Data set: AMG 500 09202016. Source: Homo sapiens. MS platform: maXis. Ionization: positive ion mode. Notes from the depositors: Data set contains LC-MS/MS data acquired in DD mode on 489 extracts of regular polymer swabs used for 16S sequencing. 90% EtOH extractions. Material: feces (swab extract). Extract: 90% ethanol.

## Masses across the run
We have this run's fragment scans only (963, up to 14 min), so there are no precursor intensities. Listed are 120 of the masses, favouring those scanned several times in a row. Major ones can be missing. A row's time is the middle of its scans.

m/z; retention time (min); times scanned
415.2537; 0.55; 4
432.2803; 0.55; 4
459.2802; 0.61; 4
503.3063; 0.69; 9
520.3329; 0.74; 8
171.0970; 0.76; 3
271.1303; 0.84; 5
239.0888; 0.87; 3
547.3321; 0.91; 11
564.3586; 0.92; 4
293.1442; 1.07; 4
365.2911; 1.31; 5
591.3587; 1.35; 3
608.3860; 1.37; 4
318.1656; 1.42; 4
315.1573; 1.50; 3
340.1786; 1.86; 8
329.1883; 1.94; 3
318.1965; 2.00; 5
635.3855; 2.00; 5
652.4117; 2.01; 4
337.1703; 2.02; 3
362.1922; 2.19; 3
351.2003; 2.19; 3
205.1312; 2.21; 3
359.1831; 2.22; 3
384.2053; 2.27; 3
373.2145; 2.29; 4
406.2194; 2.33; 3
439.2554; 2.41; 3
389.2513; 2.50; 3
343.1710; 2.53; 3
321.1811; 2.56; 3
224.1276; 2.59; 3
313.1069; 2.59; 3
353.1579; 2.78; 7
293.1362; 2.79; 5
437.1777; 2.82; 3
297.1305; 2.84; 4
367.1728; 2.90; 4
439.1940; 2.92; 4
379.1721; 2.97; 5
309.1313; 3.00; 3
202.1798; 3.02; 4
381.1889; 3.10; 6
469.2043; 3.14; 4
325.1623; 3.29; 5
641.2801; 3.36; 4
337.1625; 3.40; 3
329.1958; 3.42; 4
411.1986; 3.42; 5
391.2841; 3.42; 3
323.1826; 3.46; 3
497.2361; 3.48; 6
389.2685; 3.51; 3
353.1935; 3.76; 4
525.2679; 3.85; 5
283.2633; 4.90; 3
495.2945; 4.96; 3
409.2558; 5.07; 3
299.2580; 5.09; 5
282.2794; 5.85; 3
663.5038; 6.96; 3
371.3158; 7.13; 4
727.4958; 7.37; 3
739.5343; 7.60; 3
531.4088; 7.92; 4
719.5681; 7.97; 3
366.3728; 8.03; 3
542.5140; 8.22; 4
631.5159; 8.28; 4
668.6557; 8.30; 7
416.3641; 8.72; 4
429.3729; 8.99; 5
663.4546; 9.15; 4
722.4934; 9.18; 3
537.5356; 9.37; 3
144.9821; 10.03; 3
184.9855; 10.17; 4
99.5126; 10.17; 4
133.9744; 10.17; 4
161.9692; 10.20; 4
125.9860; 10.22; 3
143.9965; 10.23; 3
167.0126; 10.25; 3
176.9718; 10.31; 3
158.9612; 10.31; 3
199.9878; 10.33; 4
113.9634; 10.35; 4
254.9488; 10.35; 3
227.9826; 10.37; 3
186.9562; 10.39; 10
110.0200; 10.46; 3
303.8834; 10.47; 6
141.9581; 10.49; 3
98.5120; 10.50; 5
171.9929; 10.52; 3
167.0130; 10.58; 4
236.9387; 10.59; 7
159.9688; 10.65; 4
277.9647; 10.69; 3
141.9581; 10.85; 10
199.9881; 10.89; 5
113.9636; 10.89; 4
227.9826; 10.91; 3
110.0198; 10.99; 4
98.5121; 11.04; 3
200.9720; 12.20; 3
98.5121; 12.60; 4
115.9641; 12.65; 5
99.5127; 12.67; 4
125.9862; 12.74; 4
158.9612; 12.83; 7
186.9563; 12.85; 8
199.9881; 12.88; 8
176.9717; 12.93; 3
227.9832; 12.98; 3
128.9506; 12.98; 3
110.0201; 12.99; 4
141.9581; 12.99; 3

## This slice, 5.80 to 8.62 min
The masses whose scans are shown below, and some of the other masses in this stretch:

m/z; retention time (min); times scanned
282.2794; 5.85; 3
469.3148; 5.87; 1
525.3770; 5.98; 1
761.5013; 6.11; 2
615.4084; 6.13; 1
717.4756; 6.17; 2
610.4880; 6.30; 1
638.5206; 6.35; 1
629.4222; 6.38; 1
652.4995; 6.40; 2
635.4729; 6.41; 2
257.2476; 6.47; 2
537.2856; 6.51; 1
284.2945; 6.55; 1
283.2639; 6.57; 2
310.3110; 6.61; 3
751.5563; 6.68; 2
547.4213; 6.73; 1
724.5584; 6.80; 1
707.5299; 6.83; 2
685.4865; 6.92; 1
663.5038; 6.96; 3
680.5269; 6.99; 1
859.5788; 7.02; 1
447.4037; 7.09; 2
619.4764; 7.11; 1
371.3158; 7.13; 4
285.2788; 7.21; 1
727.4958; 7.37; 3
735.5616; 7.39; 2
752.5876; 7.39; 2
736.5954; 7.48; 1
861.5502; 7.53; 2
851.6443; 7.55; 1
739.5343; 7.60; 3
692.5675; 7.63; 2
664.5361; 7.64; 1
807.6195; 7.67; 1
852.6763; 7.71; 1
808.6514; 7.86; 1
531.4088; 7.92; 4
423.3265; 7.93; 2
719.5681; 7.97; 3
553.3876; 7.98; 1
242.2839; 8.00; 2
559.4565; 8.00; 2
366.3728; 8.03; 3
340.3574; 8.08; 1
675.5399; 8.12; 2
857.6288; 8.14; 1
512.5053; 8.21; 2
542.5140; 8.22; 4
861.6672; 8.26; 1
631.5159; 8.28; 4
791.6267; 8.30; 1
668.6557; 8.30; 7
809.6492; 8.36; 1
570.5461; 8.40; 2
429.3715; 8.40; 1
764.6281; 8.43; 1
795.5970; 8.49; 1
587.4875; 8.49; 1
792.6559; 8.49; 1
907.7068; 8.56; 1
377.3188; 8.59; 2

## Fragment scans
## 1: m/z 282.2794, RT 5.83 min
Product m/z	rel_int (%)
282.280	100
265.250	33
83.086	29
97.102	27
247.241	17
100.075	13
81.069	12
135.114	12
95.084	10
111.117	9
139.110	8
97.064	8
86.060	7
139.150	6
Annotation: The ion is C18H36NO+. Confidence 1.00.
Assigned peaks: 81.069: C6H9+; 83.086: C6H11+; 86.060: C4H8NO+; 95.084: C7H11+; 97.064: C6H9O+; 97.102: C7H13+; 100.075: C5H10NO+; 111.117: C8H15+; 247.241: C18H31+ (H2O + NH3 lost); 282.280: C18H36NO+ precursor

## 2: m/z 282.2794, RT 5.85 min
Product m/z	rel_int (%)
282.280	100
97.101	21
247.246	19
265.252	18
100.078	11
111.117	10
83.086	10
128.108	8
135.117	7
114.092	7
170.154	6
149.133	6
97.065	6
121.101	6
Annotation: Tentatively the lipid FA 18:1 amide (C18H35NO, [M+H]+). Confidence 0.51.
Assigned peaks: 83.086: C6H11+; 97.065: C6H9O+; 97.101: C7H13+; 111.117: C8H15+; 114.092: C6H12NO+; 121.101: C9H13+; 128.108: C7H14NO+; 135.117: C10H15+; 149.133: C11H17+; 170.154: C10H20NO+; 265.252: C18H33O+ (NH3 lost); 282.280: C18H36NO+ precursor

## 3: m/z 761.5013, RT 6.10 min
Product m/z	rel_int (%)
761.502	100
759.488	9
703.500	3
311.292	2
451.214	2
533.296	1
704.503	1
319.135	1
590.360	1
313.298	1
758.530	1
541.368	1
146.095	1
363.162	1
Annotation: Ion formula probably C38H74NaO13+.

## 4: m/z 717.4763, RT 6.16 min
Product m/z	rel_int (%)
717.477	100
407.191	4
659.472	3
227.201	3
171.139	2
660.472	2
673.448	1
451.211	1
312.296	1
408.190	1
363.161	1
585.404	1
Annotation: [M+Na]+ of C36H70O12; a weak lead is CCCCCCCCCCCCCCCCCC(=O)OCCOCCOCCOCCOCCOCCOCCOCCOCC(=O)O or something close to it. Confidence 0.63.
Assigned peaks: 171.139: C10H19O2+; 227.201: C14H27O2+; 717.477: C36H70NaO12+ precursor

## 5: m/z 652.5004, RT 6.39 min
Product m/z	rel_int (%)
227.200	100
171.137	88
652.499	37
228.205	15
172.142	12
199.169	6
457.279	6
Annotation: [M+NH4]+ of C34H66O10; a weak lead is CCCCCCCCCCCC(=O)OCCOCCOCCOCCOCCOCCOCCOC(=O)CCCCCCC or something close to it. Confidence 0.68. Class: Fatty Acyls.
Assigned peaks: 171.137: C10H19O2+; 199.169: C12H23O2+; 227.200: C14H27O2+; 652.499: C34H70NO10+ precursor

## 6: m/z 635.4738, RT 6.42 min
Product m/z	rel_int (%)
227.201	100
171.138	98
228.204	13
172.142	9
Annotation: Comes out with scan 5, and the two masses fit one molecule, C34H66O10, as [M+NH4]+ there and [M+H]+ here. [M+H]+ of C34H66O10; a weak lead is CCCCCCCCCCCC(=O)OCCOCCOCCOCCOCCOCCOCCOC(=O)CCCCCCC or something close to it. Confidence 0.69.
Assigned peaks: 171.138: C10H19O2+; 227.201: C14H27O2+

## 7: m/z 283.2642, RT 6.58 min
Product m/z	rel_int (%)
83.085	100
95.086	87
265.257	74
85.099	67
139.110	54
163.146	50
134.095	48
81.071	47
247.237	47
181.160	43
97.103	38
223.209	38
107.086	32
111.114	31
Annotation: The ion is C18H35O2+.

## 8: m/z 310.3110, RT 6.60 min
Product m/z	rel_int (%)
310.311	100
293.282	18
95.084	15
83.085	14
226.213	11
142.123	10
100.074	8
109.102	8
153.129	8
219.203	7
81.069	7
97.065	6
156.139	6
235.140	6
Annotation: Probably FA 20:1 amide, C20H39NO, as [M+H]+.

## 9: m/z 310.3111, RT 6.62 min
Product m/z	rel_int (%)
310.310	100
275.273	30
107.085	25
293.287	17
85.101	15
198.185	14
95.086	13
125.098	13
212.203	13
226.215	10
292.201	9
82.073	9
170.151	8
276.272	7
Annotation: Probably FA 20:1 amide, C20H39NO, as [M+H]+.

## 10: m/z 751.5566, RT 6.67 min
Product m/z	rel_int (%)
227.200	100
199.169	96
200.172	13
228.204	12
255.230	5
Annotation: Ion formula probably C40H79O12+. This ion alone may not settle the call. Confidence 0.59.
Assigned peaks: 199.169: C12H23O2+; 227.200: C14H27O2+; 255.230: C16H31O2+

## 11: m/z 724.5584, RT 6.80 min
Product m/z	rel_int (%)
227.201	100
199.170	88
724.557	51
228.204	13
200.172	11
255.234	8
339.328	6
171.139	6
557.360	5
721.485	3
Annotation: [M+NH4]+ of C38H74O11; a weak lead is CCCCCCCCCCCC(=O)OCCOCCOCCOCCOCCOCCOCCOCCOC(=O)CCCCCCCCC or something close to it. Confidence 0.62. Class: Glycerolipids.
Assigned peaks: 171.139: C10H19O2+; 199.170: C12H23O2+; 227.201: C14H27O2+; 339.328: C22H43O2+; 724.557: C38H78NO11+ precursor

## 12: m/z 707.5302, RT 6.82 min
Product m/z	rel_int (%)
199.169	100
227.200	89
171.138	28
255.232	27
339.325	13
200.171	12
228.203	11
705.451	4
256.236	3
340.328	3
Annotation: Appears at about the same time as scan 11, and the two masses fit one molecule, C38H74O11, as [M+NH4]+ there and [M+H]+ here. That would make the ion C38H75O11+.
Assigned peaks: 171.138: C10H19O2+; 199.169: C12H23O2+; 227.200: C14H27O2+; 255.232: C16H31O2+; 339.325: C22H43O2+
Candidates for C38H74O11 [M+H]+, with the chance of each: CCCCCCCCCCCCCC(=O)OCCOCCOCCOCCOCCOCCOCCOCCOC(=O)CCCCCCC (in silico): 14%; other: 86%

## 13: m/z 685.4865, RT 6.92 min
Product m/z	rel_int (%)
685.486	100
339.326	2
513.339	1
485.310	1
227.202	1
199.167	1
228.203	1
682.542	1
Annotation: [M+Na]+ of C36H70O10; a weak lead is CCCCCCCCCCCC(=O)OCCOCCOCCOCCOCCOCCOCCOC(=O)CCCCCCCCC or something close to it. A better scan would help confirm this. Confidence 0.59.
Assigned peaks: 227.202: C14H27O2+; 339.326: C22H43O2+; 485.310: C24H46NaO8+; 513.339: C26H50NaO8+; 685.486: C36H70NaO10+ precursor

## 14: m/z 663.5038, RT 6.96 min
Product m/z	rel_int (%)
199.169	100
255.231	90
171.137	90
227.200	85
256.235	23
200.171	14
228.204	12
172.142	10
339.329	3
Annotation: Comes out with scan 13, and together they fit one molecule, C36H70O10, as [M+Na]+ there and [M+H]+ here. So this ion is probably C36H71O10+.
Assigned peaks: 171.137: C10H19O2+; 199.169: C12H23O2+; 227.200: C14H27O2+; 255.231: C16H31O2+

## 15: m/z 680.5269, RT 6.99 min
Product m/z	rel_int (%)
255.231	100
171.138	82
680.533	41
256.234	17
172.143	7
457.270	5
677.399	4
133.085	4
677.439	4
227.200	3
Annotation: Elutes with scan 13, and the two masses fit one molecule, C36H70O10, as [M+Na]+ there and [M+NH4]+ here. So this ion is probably C36H74NO10+.
Assigned peaks: 171.138: C10H19O2+; 255.231: C16H31O2+; 680.533: C36H74NO10+ precursor
Candidates for C36H70O10 [M+NH4]+, with the chance of each: CCCCCCCCCCCC(=O)OCCOCCOCCOCCOCCOCCOCCOC(=O)CCCCCCCCC: 36%; CCCCCCCCCCCCCC(=O)OCCOCCOCCOCCOCCOCCOCCOC(=O)CCCCCCC (in silico): 5%; other: 59%

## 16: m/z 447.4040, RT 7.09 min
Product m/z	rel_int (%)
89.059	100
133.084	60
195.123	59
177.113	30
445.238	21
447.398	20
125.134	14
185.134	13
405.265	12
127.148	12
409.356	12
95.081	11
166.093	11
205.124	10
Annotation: Ion formula probably C26H55O5+. Confidence 0.52.
Assigned peaks: 127.148: C9H19+; 195.123: C8H19O5+
Candidates for C26H54O5 [M+H]+, with the chance of each: 2-[2-[2-(2-octadecoxyethoxy)ethoxy]ethoxy]ethanol, CCCCCCCCCCCCCCCCCCOCCOCCOCCOCCO: 32%; other: 68%

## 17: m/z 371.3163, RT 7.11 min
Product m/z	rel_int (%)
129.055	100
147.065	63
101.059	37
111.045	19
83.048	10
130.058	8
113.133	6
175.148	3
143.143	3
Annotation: Likely Di(2-ethylhexyl) adipate, CCCCC(CC)COC(=O)CCCCC(=O)OCC(CC)CCCC (C22H42O4, [M+H]+). Confidence 0.71. Class: Fatty Acyls.
Assigned peaks: 101.059: C5H9O2+; 111.045: C6H7O2+; 113.133: C8H17+ (piece *CC(CC)CCCC); 129.055: C6H9O3+; 147.065: C6H11O4+
Candidates for C22H42O4 [M+H]+, with the chance of each: Di(2-ethylhexyl) adipate, CCCCC(CC)COC(=O)CCCCC(=O)OCC(CC)CCCC: 71%; bis(2,2,4-trimethylpentyl) hexanedioate, CC(C)CC(C)(C)COC(=O)CCCCC(=O)OCC(C)(C)CC(C)C: 5%; Dioctyl adipate, CCCCCCCCOC(=O)CCCCC(=O)OCCCCCCCC: 4%; other: 20%

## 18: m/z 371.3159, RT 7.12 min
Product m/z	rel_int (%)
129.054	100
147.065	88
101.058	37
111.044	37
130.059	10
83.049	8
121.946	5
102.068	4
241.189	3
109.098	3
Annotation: Likely Di(2-ethylhexyl) adipate, CCCCC(CC)COC(=O)CCCCC(=O)OCC(CC)CCCC (C22H42O4, [M+H]+). Confidence 0.84. Class: Fatty Acyls.
Assigned peaks: 83.049: C5H7O+; 111.044: C6H7O2+; 129.054: C6H9O3+; 147.065: C6H11O4+
Candidates for C22H42O4 [M+H]+, with the chance of each: Di(2-ethylhexyl) adipate, CCCCC(CC)COC(=O)CCCCC(=O)OCC(CC)CCCC: 84%; other: 16%

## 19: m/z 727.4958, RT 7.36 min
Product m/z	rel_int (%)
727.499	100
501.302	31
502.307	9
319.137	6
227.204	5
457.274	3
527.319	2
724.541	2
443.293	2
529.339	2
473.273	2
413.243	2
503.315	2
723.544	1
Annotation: Ion formula probably C38H72NaO11+. This ion alone may not settle the call. Confidence 0.57.
Assigned peaks: 457.274: C22H42NaO8+; 501.302: C24H46NaO9+; 527.319: C26H48NaO9+; 529.339: C28H49O9+; 727.499: C38H72NaO11+ precursor

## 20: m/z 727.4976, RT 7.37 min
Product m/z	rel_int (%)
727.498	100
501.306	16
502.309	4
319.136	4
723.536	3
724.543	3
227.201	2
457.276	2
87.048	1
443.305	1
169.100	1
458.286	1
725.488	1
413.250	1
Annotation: Ion formula probably C38H72NaO11+. This ion alone may not settle the call. Confidence 0.55.
Assigned peaks: 169.100: C13H13+; 227.201: C14H27O2+; 319.136: C12H24NaO8+; 457.276: C22H42NaO8+; 727.498: C38H72NaO11+ precursor

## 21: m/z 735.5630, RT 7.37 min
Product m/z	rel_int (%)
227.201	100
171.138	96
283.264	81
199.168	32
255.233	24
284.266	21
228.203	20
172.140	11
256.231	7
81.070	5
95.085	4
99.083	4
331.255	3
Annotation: [M+H]+ of C40H78O11; a weak lead is CCCCCCCCCCCCCCCC(=O)OCCOCCOCCOCCOCCOCCOCCOCCOC(=O)CCCCCCC or something close to it. A better scan would help confirm this. Confidence 0.55.
Assigned peaks: 81.070: C6H9+; 95.085: C7H11+; 171.138: C10H19O2+; 199.168: C12H23O2+; 227.201: C14H27O2+; 255.233: C16H31O2+; 283.264: C18H35O2+

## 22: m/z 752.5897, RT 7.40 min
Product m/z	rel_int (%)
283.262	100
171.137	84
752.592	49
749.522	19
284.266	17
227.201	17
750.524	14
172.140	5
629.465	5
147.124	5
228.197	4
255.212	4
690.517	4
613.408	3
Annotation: Comes out with scan 21, and together they fit one molecule, C40H78O11, as [M+H]+ there and [M+NH4]+ here. [M+NH4]+ of C40H78O11; a weak lead is CCCCCCCCCCCCCCCC(=O)OCCOCCOCCOCCOCCOCCOCCOCCOC(=O)CCCCCCC or something close to it. Confidence 0.54.
Assigned peaks: 171.137: C10H19O2+; 227.201: C14H27O2+; 283.262: C18H35O2+; 752.592: C40H82NO11+ precursor

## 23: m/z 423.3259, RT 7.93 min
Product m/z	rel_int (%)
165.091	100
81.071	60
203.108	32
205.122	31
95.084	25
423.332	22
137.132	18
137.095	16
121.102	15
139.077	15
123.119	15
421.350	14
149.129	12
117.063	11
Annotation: The ion is C29H43O2+. A better scan would help confirm this.

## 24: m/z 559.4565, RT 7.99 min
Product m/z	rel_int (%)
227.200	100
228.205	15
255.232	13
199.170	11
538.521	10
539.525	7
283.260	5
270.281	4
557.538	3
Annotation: [M+H]+ of C32H62O7; a weak lead is CCCCCCCCCCCC(=O)OCCOCCOCCOCCOC(=O)CCCCCCCCCCC or something close to it. A better scan would help confirm this. Confidence 0.62.
Assigned peaks: 199.170: C12H23O2+; 227.200: C14H27O2+; 255.232: C16H31O2+

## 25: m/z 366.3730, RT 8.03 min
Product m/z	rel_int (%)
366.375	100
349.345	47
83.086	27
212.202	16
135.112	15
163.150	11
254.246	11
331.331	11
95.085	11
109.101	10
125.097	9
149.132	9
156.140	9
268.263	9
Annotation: Probably FA 24:1 amide, C24H47NO, as [M+H]+. Confidence 0.74.
Assigned peaks: 83.086: C6H11+; 95.085: C7H11+; 109.101: C8H13+; 125.097: C8H13O+; 149.132: C11H17+; 212.202: C13H26NO+; 254.246: C16H32NO+; 268.263: C17H34NO+ (C7H14 lost); 349.345: C24H45O+ (NH3 lost); 366.375: C24H48NO+ precursor

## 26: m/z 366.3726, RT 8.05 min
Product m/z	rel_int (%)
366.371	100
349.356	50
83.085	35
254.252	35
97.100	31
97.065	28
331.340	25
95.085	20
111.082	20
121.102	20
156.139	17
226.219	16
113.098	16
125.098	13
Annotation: Ion formula probably C24H48NO+.

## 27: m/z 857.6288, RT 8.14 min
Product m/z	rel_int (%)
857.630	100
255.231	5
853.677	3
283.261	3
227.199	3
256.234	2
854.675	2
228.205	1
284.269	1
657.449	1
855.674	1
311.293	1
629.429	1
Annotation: [M+Na]+ of C46H90O12; a weak lead is CCCCCCCCCCCCCCCC(=O)OCCOCCOCCOCCOCCOCCOCCOCCOCCOC(=O)CCCCCCCCCCC or something close to it. Confidence 0.58.
Assigned peaks: 227.199: C14H27O2+; 255.231: C16H31O2+; 283.261: C18H35O2+; 311.293: C20H39O2+; 857.630: C46H90NaO12+ precursor

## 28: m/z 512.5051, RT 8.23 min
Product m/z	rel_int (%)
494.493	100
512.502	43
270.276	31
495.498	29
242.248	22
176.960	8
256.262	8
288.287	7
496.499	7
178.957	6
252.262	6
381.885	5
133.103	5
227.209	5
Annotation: Likely formula C32H65NO3 ([M+H]+, ion C32H66NO3+). Confidence 0.92.
Assigned peaks: 242.248: C15H32NO+; 256.262: C16H34NO+; 494.493: C32H64NO2+ (H2O lost); 512.502: C32H66NO3+ precursor

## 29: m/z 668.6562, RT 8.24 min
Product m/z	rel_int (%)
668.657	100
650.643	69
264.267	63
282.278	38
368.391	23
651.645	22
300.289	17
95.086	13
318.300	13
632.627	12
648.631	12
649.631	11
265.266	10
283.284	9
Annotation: Probably Cer 42:0;O3, C42H85NO4, as [M+H]+. Confidence 0.79.
Assigned peaks: 95.086: C7H11+; 264.267: C18H34N+; 282.278: C18H36NO+; 300.289: C18H38NO2+; 318.300: C18H40NO3+; 650.643: C42H84NO3+ (H2O lost); 668.657: C42H86NO4+ precursor

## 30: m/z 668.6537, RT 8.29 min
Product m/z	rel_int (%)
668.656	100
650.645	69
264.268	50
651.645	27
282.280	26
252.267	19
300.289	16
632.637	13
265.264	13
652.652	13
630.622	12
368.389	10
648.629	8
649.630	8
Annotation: Probably Cer 42:0;O3, C42H85NO4, as [M+H]+. Confidence 0.72.
Assigned peaks: 252.267: C17H34N+; 264.268: C18H34N+; 282.280: C18H36NO+; 300.289: C18H38NO2+; 368.389: C24H50NO+; 632.637: C42H82NO2+ (2 H2O lost); 650.645: C42H84NO3+ (H2O lost); 668.656: C42H86NO4+ precursor

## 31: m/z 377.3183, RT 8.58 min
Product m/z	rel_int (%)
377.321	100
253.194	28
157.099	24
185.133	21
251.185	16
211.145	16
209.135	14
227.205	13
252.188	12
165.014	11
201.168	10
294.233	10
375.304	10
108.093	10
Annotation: Ion formula probably C28H41+. A better scan would help confirm this.

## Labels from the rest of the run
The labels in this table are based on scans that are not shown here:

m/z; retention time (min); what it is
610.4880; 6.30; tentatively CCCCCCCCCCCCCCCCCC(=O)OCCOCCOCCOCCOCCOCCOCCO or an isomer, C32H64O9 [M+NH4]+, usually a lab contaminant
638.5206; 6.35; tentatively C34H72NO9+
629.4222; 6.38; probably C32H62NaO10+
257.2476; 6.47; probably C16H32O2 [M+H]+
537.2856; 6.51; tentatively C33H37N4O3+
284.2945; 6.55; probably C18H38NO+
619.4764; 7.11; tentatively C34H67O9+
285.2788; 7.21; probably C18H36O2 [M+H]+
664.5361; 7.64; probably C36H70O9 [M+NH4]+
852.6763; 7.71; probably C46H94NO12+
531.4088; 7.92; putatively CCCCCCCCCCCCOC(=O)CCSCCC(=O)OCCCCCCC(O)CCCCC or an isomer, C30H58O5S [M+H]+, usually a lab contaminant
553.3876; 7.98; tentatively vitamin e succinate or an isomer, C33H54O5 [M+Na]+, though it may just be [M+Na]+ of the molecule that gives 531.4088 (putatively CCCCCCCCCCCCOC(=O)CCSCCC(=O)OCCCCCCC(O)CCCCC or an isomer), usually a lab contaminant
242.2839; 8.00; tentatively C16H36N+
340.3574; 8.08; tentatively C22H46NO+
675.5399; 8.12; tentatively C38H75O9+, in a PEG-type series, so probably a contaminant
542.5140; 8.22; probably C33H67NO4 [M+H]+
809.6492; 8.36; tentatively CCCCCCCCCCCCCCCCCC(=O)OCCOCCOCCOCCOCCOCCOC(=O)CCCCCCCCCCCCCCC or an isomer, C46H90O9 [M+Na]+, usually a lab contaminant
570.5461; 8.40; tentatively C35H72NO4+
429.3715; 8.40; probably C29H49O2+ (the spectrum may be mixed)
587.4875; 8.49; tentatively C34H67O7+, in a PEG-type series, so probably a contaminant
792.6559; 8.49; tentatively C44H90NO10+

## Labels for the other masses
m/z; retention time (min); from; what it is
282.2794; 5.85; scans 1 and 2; tentatively FA 18:1 amide, C18H35NO [M+H]+, usually a lab contaminant
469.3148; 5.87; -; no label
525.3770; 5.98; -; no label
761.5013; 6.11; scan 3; tentatively C38H74NaO13+
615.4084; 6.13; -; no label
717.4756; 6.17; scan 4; tentatively CCCCCCCCCCCCCCCCCC(=O)OCCOCCOCCOCCOCCOCCOCCOCCOCC(=O)O or an isomer, C36H70O12 [M+Na]+, usually a lab contaminant
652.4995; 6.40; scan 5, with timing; probably [M+NH4]+ of the molecule that gives 635.4729 (C34H66O10), usually a lab contaminant
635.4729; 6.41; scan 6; tentatively CCCCCCCCCCCC(=O)OCCOCCOCCOCCOCCOCCOCCOC(=O)CCCCCCC or an isomer, C34H66O10 [M+H]+, usually a lab contaminant
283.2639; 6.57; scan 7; probably C18H35O2+
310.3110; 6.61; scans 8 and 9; likely FA 20:1 amide, C20H39NO [M+H]+
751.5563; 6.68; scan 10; tentatively C40H79O12+
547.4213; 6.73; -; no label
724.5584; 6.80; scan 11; tentatively CCCCCCCCCCCC(=O)OCCOCCOCCOCCOCCOCCOCCOCCOC(=O)CCCCCCCCC or an isomer, C38H74O11 [M+NH4]+, usually a lab contaminant
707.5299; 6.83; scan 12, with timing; probably [M+H]+ of the molecule that gives 724.5584 (C38H74O11), usually a lab contaminant
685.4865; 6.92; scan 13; tentatively CCCCCCCCCCCC(=O)OCCOCCOCCOCCOCCOCCOCCOC(=O)CCCCCCCCC or an isomer, C36H70O10 [M+Na]+, usually a lab contaminant
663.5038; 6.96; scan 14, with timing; probably [M+H]+ of the molecule that gives 685.4865 (C36H70O10), usually a lab contaminant
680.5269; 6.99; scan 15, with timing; probably [M+NH4]+ of the molecule that gives 685.4865 (C36H70O10), usually a lab contaminant
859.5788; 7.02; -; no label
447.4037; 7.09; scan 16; tentatively C26H55O5+
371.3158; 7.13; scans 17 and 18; likely Di(2-ethylhexyl) adipate, C22H42O4 [M+H]+, usually a lab contaminant
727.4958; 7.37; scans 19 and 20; tentatively C38H72NaO11+
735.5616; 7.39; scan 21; tentatively CCCCCCCCCCCCCCCC(=O)OCCOCCOCCOCCOCCOCCOCCOCCOC(=O)CCCCCCC or an isomer, C40H78O11 [M+H]+, usually a lab contaminant
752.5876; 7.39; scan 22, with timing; probably [M+NH4]+ of the molecule that gives 735.5616 (C40H78O11), usually a lab contaminant
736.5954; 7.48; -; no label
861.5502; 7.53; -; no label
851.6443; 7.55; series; probably an ethoxylated polymer, one of a series 44.026 Da apart in neutral mass
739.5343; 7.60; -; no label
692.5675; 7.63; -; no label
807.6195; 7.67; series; probably an ethoxylated polymer, one of a series 44.026 Da apart in neutral mass
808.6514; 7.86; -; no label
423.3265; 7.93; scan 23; probably C29H43O2+
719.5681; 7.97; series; probably an ethoxylated polymer, one of a series 44.026 Da apart in neutral mass
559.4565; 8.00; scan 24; tentatively CCCCCCCCCCCC(=O)OCCOCCOCCOCCOC(=O)CCCCCCCCCCC or an isomer, C32H62O7 [M+H]+, usually a lab contaminant
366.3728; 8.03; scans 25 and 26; likely FA 24:1 amide, C24H47NO [M+H]+
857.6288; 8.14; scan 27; tentatively CCCCCCCCCCCCCCCC(=O)OCCOCCOCCOCCOCCOCCOCCOCCOCCOC(=O)CCCCCCCCCCC or an isomer, C46H90O12 [M+Na]+, usually a lab contaminant
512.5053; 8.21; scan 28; probably C32H65NO3 [M+H]+
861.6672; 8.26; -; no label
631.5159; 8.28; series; probably an ethoxylated polymer, one of a series 44.026 Da apart in neutral mass
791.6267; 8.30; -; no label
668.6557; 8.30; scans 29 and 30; likely Cer 42:0;O3, C42H85NO4 [M+H]+
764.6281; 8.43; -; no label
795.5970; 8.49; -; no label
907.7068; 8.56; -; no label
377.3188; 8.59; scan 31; tentatively C28H41+

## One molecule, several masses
- At 6.41 min, 2 masses probably come from one molecule, tentatively CCCCCCCCCCCC(=O)OCCOCCOCCOCCOCCOCCOCCOC(=O)CCCCCCC or an isomer (C34H66O10), usually a lab contaminant: 635.4729 [M+H]+ and 652.4995 [M+NH4]+.
- At 6.80 min, 2 masses probably come from one molecule, tentatively CCCCCCCCCCCC(=O)OCCOCCOCCOCCOCCOCCOCCOCCOC(=O)CCCCCCCCC or an isomer (C38H74O11), usually a lab contaminant: 724.5584 [M+NH4]+ and 707.5299 [M+H]+.
- At 6.92 min, 3 masses probably come from one molecule, tentatively CCCCCCCCCCCC(=O)OCCOCCOCCOCCOCCOCCOCCOC(=O)CCCCCCCCC or an isomer (C36H70O10), usually a lab contaminant: 685.4865 [M+Na]+, 663.5038 [M+H]+ and 680.5269 [M+NH4]+.
- At 7.39 min, 2 masses probably come from one molecule, tentatively CCCCCCCCCCCCCCCC(=O)OCCOCCOCCOCCOCCOCCOCCOCCOC(=O)CCCCCCC or an isomer (C40H78O11), usually a lab contaminant: 735.5616 [M+H]+ and 752.5876 [M+NH4]+.